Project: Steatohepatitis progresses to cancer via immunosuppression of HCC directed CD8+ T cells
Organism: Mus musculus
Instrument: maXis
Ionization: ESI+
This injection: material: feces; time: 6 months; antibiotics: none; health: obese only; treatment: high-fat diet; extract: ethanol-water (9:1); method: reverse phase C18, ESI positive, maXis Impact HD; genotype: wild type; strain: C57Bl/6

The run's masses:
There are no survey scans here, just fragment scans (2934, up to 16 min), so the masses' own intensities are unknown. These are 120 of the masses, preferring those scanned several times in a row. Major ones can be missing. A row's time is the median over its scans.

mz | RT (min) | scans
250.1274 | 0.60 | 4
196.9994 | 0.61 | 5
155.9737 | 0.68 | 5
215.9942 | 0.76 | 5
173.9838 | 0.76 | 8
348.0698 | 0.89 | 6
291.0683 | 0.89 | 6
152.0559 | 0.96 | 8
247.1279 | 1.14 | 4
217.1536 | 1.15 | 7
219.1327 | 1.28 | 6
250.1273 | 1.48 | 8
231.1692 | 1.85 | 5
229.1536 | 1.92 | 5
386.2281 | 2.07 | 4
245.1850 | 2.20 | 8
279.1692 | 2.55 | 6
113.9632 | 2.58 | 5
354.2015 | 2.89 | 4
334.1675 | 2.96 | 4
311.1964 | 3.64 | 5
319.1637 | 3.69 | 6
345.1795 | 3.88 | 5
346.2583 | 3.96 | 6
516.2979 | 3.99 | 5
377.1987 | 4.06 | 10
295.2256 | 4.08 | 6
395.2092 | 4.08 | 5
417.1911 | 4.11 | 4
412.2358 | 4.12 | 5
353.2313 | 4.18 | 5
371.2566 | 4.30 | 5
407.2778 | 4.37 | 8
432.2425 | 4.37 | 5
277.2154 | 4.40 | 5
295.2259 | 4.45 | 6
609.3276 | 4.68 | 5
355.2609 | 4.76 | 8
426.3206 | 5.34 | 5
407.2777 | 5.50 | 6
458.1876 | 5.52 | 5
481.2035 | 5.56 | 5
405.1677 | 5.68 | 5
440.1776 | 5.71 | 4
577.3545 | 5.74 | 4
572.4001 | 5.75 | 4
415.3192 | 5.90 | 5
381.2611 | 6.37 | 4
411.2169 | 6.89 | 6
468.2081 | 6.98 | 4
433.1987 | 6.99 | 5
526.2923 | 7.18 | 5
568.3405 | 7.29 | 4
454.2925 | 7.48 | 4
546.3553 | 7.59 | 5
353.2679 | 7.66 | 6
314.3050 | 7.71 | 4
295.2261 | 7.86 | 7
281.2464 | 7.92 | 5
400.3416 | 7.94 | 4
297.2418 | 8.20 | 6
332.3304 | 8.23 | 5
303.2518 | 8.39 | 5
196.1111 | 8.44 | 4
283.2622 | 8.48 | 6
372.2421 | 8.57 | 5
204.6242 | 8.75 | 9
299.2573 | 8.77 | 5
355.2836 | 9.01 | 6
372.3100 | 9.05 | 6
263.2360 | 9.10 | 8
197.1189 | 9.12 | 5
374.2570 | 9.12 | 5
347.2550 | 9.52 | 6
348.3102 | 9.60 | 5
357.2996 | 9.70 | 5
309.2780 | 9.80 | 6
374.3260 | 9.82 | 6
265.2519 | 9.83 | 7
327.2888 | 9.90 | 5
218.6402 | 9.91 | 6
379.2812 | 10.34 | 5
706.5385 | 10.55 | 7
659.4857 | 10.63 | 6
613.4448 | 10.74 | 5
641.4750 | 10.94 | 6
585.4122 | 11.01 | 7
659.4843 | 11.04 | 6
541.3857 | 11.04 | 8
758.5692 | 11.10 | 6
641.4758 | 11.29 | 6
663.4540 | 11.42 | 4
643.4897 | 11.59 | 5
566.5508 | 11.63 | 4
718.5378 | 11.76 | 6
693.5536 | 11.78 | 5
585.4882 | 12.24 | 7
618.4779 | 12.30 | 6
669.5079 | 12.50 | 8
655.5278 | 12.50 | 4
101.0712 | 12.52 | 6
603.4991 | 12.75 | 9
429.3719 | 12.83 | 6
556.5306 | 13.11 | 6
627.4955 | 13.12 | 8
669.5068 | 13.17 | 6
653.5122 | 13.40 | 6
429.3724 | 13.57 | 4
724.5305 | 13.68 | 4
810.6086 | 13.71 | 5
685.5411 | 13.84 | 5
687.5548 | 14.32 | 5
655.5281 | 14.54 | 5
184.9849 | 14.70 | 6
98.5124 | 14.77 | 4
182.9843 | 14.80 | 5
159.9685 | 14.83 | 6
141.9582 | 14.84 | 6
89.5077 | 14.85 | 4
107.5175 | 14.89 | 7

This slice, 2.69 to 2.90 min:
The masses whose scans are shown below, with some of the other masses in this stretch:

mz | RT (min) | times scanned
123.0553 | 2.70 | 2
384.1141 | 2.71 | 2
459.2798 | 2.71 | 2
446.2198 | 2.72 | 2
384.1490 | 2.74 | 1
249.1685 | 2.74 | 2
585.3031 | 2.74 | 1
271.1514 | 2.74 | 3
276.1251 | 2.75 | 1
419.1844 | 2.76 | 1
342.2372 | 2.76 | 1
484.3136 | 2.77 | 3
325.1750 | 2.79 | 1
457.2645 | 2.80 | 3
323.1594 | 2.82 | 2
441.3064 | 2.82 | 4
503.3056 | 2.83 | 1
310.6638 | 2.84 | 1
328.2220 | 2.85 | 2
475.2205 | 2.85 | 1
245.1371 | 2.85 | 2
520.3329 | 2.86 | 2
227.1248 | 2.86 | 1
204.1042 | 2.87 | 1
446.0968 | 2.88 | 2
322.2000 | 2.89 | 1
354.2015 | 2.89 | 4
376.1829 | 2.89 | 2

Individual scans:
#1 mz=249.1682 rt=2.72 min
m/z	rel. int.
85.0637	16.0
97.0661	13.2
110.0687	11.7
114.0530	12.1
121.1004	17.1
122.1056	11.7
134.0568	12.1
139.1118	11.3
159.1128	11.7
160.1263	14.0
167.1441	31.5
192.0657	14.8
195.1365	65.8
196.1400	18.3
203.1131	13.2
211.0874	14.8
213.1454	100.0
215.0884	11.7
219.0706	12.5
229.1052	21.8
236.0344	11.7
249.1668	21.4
Mass differences fit 3 H2O to 195.1365. Low-mass fragments fit 121.1004 C9H13+.

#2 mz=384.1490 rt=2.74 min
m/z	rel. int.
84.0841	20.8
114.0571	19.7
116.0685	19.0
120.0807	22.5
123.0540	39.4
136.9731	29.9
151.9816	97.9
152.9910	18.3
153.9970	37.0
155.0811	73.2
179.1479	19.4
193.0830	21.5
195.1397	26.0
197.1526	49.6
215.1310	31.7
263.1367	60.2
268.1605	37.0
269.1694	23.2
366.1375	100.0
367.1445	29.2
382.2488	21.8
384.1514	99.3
Mass differences fit H2O to 366.1375. Low-mass fragments fit 155.0811 C7H11N2O2+, 120.0807 C8H10N+.

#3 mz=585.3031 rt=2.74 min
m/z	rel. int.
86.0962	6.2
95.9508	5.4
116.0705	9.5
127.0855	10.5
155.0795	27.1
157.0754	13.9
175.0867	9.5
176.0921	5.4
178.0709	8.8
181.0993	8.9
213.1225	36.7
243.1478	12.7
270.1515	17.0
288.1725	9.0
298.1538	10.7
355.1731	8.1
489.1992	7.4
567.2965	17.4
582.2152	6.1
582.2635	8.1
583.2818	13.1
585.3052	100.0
Low-mass fragments fit 157.0754 C10H9N2+, 116.0705 C5H10NO2+, 86.0962 C5H12N+.

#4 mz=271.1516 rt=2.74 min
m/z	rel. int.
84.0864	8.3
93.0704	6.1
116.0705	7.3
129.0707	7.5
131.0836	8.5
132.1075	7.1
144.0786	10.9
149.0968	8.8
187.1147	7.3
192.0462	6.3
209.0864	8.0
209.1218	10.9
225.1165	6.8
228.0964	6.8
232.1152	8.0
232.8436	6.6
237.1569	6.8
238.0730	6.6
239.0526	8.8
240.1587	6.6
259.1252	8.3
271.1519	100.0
Tentative composition C12H24NaO5+. This ion alone may not settle the call.

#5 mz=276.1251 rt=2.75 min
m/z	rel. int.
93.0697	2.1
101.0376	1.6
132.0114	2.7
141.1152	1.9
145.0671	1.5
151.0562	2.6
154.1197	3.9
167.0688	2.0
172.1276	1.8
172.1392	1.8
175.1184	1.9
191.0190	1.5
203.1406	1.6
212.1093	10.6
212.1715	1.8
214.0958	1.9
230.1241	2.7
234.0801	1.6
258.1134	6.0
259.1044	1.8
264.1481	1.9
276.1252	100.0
Tentative composition C12H22NO4S+. This scan alone may not settle the call.

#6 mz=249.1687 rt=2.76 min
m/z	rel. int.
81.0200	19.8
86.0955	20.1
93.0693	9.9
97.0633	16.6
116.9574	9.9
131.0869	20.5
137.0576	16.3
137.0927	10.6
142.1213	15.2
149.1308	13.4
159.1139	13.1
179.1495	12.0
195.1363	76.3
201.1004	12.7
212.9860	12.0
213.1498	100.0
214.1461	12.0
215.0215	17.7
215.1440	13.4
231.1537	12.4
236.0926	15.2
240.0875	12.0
Mass differences fit 3 H2O to 195.1363. Low-mass fragments fit 86.0955 C5H12N+.

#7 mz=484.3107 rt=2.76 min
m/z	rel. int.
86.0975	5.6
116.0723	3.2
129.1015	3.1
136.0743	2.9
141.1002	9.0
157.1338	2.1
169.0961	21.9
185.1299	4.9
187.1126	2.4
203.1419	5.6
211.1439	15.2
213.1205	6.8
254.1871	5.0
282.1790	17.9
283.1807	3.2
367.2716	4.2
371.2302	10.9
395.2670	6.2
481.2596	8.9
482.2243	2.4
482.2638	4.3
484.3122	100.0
Tentative composition C23H42N5O6+. Estimated probability 0.65.
Peak formulas, by exact mass:
  484.3122 C23H42N5O6+ (precursor)
  282.1790 C14H24N3O3+
  213.1205 C8H15N5O2+•
  211.1439 C11H19N2O2+
  203.1419 C14H19O+
  169.0961 C8H13N2O2+
  157.1338 C8H17N2O+
  136.0743 C6H8N4+•
  129.1015 C6H13N2O+
Ranked candidates for C23H41N5O6 [M+H]+:
  6% CCC(C)C(NC(=O)C(C)NC(=O)C1CCCN1)C(=O)NC(C(=O)NC(C)C(=O)O)C(C)CC (in silico)
  4% CC(C)CC(N)C(=O)N1CCCC1C(=O)NC(C)C(=O)NC(CC(C)C)C(=O)NC(C)C(=O)O (in silico)
  3% CCC(C)C(N)C(=O)N1CCCC1C(=O)NC(C)C(=O)NC(CC(C)C)C(=O)NC(C)C(=O)O (in silico)
  87% other

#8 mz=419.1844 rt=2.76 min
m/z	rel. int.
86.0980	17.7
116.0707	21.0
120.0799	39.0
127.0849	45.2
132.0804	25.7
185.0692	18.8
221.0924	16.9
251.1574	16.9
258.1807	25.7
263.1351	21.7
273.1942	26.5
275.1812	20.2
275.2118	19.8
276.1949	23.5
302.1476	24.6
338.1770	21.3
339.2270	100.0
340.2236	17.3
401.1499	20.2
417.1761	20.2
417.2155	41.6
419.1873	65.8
Mass differences fit SO3 to 339.2270. Low-mass fragments fit 132.0804 C9H10N+, 120.0799 C8H10N+, 116.0707 C5H10NO2+.

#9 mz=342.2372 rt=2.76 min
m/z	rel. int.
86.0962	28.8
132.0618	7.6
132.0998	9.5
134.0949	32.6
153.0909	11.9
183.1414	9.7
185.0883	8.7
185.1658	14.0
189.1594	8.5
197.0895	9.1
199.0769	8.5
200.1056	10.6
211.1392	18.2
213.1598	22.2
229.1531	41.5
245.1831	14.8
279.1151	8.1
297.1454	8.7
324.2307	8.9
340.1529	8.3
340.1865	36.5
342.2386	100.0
Tentative composition C17H32N3O4+.

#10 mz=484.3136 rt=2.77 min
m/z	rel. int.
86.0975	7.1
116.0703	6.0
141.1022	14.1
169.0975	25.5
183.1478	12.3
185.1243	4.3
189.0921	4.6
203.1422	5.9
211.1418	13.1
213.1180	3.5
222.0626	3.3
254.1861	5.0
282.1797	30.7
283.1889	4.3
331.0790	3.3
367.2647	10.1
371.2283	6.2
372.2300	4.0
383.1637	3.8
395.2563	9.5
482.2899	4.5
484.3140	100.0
Likely formula C23H41N5O6 ([M+H]+, ion C23H42N5O6+). This scan alone may not settle the call. Estimated probability 0.85.
Peak formulas, by exact mass:
  484.3140 C23H42N5O6+ (precursor)
  371.2283 C17H31N4O5+
  283.1889 C16H27O4+
  282.1797 C14H24N3O3+
  254.1861 C13H24N3O2+
  213.1180 C5H17N4O5+
  211.1418 C9H17N5O+•
  203.1422 C14H19O+
  183.1478 C10H19N2O+
  169.0975 C8H13N2O2+
  141.1022 C7H13N2O+
  116.0703 C5H10NO2+

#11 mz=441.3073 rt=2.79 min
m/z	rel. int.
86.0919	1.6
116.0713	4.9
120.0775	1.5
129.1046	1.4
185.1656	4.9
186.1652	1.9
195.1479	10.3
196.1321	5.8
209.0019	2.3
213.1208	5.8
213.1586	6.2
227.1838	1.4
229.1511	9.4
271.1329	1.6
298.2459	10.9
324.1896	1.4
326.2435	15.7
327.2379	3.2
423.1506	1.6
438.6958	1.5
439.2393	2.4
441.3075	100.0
Likely formula C22H40N4O5 ([M+H]+, ion C22H41N4O5+). This scan alone may not settle the call. Estimated probability 0.88.
Peak formulas, by exact mass:
  441.3075 C22H41N4O5+ (precursor)
  327.2379 C16H31N4O3+
  326.2435 C17H32N3O3+
  324.1896 C16H26N3O4+
  213.1586 C11H21N2O2+
  196.1321 C11H18NO2+
  195.1479 C11H19N2O+
  116.0713 C5H10NO2+

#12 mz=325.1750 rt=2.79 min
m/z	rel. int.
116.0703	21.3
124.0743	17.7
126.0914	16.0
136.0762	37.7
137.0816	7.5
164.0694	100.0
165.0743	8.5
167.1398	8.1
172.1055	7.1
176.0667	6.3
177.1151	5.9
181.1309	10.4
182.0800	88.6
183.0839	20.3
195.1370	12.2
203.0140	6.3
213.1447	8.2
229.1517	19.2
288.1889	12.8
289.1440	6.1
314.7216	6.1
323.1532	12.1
Tentative composition C16H25N2O5+. Estimated probability 0.59.
Peak formulas, by exact mass:
  195.1370 C12H19O2+
  182.0800 C9H12NO3+
  164.0694 C9H10NO2+
  136.0762 C8H10NO+
  126.0914 C7H12NO+
  116.0703 C5H10NO2+

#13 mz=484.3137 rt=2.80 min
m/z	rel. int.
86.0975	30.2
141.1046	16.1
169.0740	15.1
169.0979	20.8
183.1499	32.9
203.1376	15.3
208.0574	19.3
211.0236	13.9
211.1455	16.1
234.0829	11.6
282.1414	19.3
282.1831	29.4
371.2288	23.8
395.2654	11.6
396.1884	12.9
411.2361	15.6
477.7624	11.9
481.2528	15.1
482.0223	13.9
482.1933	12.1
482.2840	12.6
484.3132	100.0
Tentative composition C23H42N5O6+. This scan alone may not settle the call.

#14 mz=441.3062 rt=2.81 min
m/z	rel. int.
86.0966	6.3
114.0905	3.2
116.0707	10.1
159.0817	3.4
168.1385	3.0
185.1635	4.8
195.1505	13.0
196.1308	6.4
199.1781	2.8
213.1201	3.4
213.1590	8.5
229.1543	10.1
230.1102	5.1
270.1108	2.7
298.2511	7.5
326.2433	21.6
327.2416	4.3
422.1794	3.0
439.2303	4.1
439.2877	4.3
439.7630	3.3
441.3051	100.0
Likely formula C22H40N4O5 ([M+H]+, ion C22H41N4O5+). Estimated probability 0.89.
Peak formulas, by exact mass:
  441.3051 C22H41N4O5+ (precursor)
  327.2416 C21H31N2O+
  326.2433 C17H32N3O3+
  298.2511 C21H32N+
  229.1543 C11H21N2O3+
  213.1590 C11H21N2O2+
  196.1308 C9H16N4O+•
  185.1635 C10H21N2O+
  168.1385 C10H18NO+
  116.0707 C5H10NO2+
  114.0905 C6H12NO+
  86.0966 C5H12N+

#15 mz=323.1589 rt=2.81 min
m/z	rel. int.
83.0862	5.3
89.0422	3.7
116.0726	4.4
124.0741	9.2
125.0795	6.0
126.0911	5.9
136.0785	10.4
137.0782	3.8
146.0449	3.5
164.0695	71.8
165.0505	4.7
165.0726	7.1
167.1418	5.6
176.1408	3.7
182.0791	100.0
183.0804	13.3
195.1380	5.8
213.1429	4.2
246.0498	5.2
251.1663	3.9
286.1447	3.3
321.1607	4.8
Tentative composition C16H23N2O5+. This scan alone may not settle the call. Much of the strong signal is not assigned to this ion.

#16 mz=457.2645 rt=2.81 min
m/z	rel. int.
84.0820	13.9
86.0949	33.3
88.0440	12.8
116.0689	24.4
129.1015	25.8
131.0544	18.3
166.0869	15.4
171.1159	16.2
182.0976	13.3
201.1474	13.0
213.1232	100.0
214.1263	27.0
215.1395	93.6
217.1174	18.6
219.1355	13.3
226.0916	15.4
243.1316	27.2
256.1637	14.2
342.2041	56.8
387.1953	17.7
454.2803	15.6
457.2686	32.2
Tentative composition C21H37N4O7+. Estimated probability 0.65.
Peak formulas, by exact mass:
  457.2686 C21H37N4O7+ (precursor)
  256.1637 C12H22N3O3+
  226.0916 C7H16NO7+
  219.1355 C12H17N3O+•
  217.1174 C9H17N2O4+
  215.1395 C10H19N2O3+
  213.1232 C10H17N2O3+
  201.1474 C11H21O3+
  171.1159 C13H15+
  129.1015 C6H13N2O+

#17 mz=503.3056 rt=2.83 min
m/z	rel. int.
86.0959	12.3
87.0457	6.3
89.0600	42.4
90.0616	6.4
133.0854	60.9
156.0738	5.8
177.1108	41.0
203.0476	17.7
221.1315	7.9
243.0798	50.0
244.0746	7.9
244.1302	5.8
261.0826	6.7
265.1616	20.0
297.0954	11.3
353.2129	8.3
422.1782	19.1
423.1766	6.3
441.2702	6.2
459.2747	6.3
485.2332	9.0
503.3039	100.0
Low-mass fragments fit 89.0600 C4H9O2+, 86.0959 C5H12N+.

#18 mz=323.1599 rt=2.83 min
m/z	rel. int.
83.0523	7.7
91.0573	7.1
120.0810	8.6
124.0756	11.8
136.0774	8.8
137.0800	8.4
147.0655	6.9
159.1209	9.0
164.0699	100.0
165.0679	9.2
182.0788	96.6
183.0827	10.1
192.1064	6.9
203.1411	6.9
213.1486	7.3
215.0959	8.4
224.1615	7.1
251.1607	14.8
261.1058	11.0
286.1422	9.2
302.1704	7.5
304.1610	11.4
Likely formula C16H22N2O5 ([M+H]+, ion C16H23N2O5+).

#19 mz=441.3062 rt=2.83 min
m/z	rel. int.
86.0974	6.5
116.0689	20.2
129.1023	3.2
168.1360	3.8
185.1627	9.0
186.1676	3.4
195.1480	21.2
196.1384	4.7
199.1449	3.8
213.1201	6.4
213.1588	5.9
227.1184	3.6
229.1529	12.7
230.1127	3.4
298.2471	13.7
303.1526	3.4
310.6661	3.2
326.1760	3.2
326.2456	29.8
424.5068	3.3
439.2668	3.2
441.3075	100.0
Likely formula C22H40N4O5 ([M+H]+, ion C22H41N4O5+). Estimated probability 0.70.
Peak formulas, by exact mass:
  441.3075 C22H41N4O5+ (precursor)
  298.2471 C16H32N3O2+
  230.1127 C9H16N3O4+
  229.1529 C11H21N2O3+
  227.1184 C14H15N2O+
  213.1588 C11H21N2O2+
  195.1480 C11H19N2O+
  129.1023 C6H13N2O+

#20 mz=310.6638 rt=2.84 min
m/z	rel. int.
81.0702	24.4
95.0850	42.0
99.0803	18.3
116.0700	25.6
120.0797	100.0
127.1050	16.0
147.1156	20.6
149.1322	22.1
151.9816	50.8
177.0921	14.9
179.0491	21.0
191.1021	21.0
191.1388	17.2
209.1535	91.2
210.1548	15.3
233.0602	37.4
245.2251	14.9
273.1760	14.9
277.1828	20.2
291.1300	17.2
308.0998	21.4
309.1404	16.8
Low-mass fragments fit 99.0803 C6H11O+, 95.0850 C7H11+, 81.0702 C6H9+.

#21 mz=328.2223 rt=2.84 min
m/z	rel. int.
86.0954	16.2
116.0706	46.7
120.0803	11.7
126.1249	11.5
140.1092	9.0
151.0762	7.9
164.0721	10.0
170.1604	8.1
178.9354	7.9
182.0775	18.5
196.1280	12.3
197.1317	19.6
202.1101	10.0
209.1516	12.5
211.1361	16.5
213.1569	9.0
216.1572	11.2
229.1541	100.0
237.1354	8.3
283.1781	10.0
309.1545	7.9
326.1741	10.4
Low-mass fragments fit 120.0803 C8H10N+, 116.0706 C5H10NO2+, 86.0954 C5H12N+. Formula candidates: C16H30N3O4+, score 0.10.

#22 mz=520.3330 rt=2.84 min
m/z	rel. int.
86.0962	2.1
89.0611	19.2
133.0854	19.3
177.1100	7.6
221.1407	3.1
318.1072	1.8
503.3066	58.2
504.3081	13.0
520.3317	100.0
[M+NH4]+ of C22H46O12, probably undecaethylene glycol, OCCOCCOCCOCCOCCOCCOCCOCCOCCOCCOCCO. This scan alone may not settle the call. Estimated probability 0.76.
Peak formulas, by exact mass:
  520.3317 C22H50NO12+ (precursor)
  503.3066 C22H47O12+ (loss of NH3)
  133.0854 C6H13O3+ from *CCOCCOCCO
Ranked candidates for C22H46O12 [M+NH4]+:
  76% undecaethylene glycol, OCCOCCOCCOCCOCCOCCOCCOCCOCCOCCOCCO
  24% other

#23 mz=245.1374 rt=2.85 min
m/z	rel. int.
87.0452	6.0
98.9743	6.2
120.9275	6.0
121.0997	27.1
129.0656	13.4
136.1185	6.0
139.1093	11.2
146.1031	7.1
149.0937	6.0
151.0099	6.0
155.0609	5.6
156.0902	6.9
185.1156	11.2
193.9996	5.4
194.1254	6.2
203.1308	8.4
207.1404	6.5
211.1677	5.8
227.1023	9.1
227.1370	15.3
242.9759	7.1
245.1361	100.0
Tentative composition C12H21O5+. This ion alone may not settle the call.

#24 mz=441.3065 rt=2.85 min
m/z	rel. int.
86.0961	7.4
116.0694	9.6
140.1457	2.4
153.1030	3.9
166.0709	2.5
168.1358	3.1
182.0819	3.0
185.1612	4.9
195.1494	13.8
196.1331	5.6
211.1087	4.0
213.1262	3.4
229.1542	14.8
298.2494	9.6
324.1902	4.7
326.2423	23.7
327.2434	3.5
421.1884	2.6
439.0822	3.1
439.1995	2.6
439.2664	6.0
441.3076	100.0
Tentative composition C22H41N4O5+. Estimated probability 0.75.
Peak formulas, by exact mass:
  441.3076 C22H41N4O5+ (precursor)
  326.2423 C17H32N3O3+
  324.1902 C16H26N3O4+
  229.1542 C11H21N2O3+
  213.1262 C15H17O+
  211.1087 C13H13N3+•
  196.1331 C11H18NO2+
  195.1494 C11H19N2O+
  166.0709 C5H12NO5+
  116.0694 C5H10NO2+
  86.0961 C5H12N+

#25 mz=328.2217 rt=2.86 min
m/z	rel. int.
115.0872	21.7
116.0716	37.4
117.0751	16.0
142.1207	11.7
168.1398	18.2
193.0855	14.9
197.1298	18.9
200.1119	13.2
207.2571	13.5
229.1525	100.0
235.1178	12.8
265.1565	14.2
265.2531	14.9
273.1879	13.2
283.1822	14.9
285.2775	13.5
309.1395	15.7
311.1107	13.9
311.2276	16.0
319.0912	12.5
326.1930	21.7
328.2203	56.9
Composition C16H30N3O4+; not identified further. This scan alone may not settle the call.

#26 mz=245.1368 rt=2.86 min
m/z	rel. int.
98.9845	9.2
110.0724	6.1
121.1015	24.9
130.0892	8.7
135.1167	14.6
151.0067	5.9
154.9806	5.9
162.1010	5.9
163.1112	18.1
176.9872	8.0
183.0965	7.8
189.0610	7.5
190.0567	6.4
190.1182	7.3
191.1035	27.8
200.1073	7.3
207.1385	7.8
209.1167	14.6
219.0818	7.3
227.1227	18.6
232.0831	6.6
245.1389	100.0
Tentative composition C12H21O5+. This scan alone may not settle the call.

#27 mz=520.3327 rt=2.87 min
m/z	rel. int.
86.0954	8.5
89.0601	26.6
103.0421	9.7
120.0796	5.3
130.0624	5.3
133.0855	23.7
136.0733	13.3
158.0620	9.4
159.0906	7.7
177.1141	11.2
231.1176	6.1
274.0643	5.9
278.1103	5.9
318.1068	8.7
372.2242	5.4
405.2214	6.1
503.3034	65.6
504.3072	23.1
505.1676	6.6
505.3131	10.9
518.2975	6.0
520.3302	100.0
[M+NH4]+ of C22H46O12, probably undecaethylene glycol, OCCOCCOCCOCCOCCOCCOCCOCCOCCOCCOCCO. Estimated probability 0.82.
Peak formulas, by exact mass:
  520.3302 C22H50NO12+ (precursor)
  503.3034 C22H47O12+ (loss of NH3)
  177.1141 C11H15NO+•
  133.0855 C6H13O3+ from *CCOCCOCCO
  89.0601 C4H9O2+ from *CCOCCO
Ranked candidates for C22H46O12 [M+NH4]+:
  82% undecaethylene glycol, OCCOCCOCCOCCOCCOCCOCCOCCOCCOCCOCCO
  18% other

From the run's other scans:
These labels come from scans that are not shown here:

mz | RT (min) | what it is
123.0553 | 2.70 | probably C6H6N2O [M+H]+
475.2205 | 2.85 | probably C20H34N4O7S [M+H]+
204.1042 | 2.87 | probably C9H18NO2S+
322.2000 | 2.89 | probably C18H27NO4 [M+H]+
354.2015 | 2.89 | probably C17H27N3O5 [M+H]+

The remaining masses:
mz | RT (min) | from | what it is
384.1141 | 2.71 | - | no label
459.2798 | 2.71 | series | probably a PEG-type polymer or detergent, in a series with steps of C2H4O
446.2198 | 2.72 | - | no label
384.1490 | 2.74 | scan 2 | no label
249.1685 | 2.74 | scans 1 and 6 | no label
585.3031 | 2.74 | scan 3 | no label
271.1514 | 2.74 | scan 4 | tentatively C12H24NaO5+
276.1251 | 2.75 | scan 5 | tentatively C12H22NO4S+
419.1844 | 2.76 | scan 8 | no label
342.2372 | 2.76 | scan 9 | tentatively C17H32N3O4+
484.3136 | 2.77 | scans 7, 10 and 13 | probably C23H41N5O6 [M+H]+
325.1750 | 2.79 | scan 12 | tentatively C16H25N2O5+
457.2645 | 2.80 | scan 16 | tentatively C21H37N4O7+
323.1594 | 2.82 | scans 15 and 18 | probably C16H22N2O5 [M+H]+
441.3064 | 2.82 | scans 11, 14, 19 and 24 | probably C22H40N4O5 [M+H]+
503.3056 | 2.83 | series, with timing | probably [M+H]+ of the molecule that gives 520.3329 (likely undecaethylene glycol), usually a lab contaminant
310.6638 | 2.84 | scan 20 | no label
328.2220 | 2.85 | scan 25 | probably C16H30N3O4+
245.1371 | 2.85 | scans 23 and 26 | tentatively C12H21O5+
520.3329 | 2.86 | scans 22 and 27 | likely undecaethylene glycol, C22H46O12 [M+NH4]+, usually a lab contaminant
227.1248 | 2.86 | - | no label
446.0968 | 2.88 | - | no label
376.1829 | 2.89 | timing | probably [M+Na]+ of the molecule that gives 354.2015 (C17H27N3O5)

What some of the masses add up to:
- At 2.86 min, 2 masses probably come from one molecule, likely undecaethylene glycol (C22H46O12), usually a lab contaminant: 520.3329 [M+NH4]+ and 503.3056 [M+H]+.
- At 2.89 min, 2 masses probably come from one molecule, C17H27N3O5: 354.2015 [M+H]+ and 376.1829 [M+Na]+.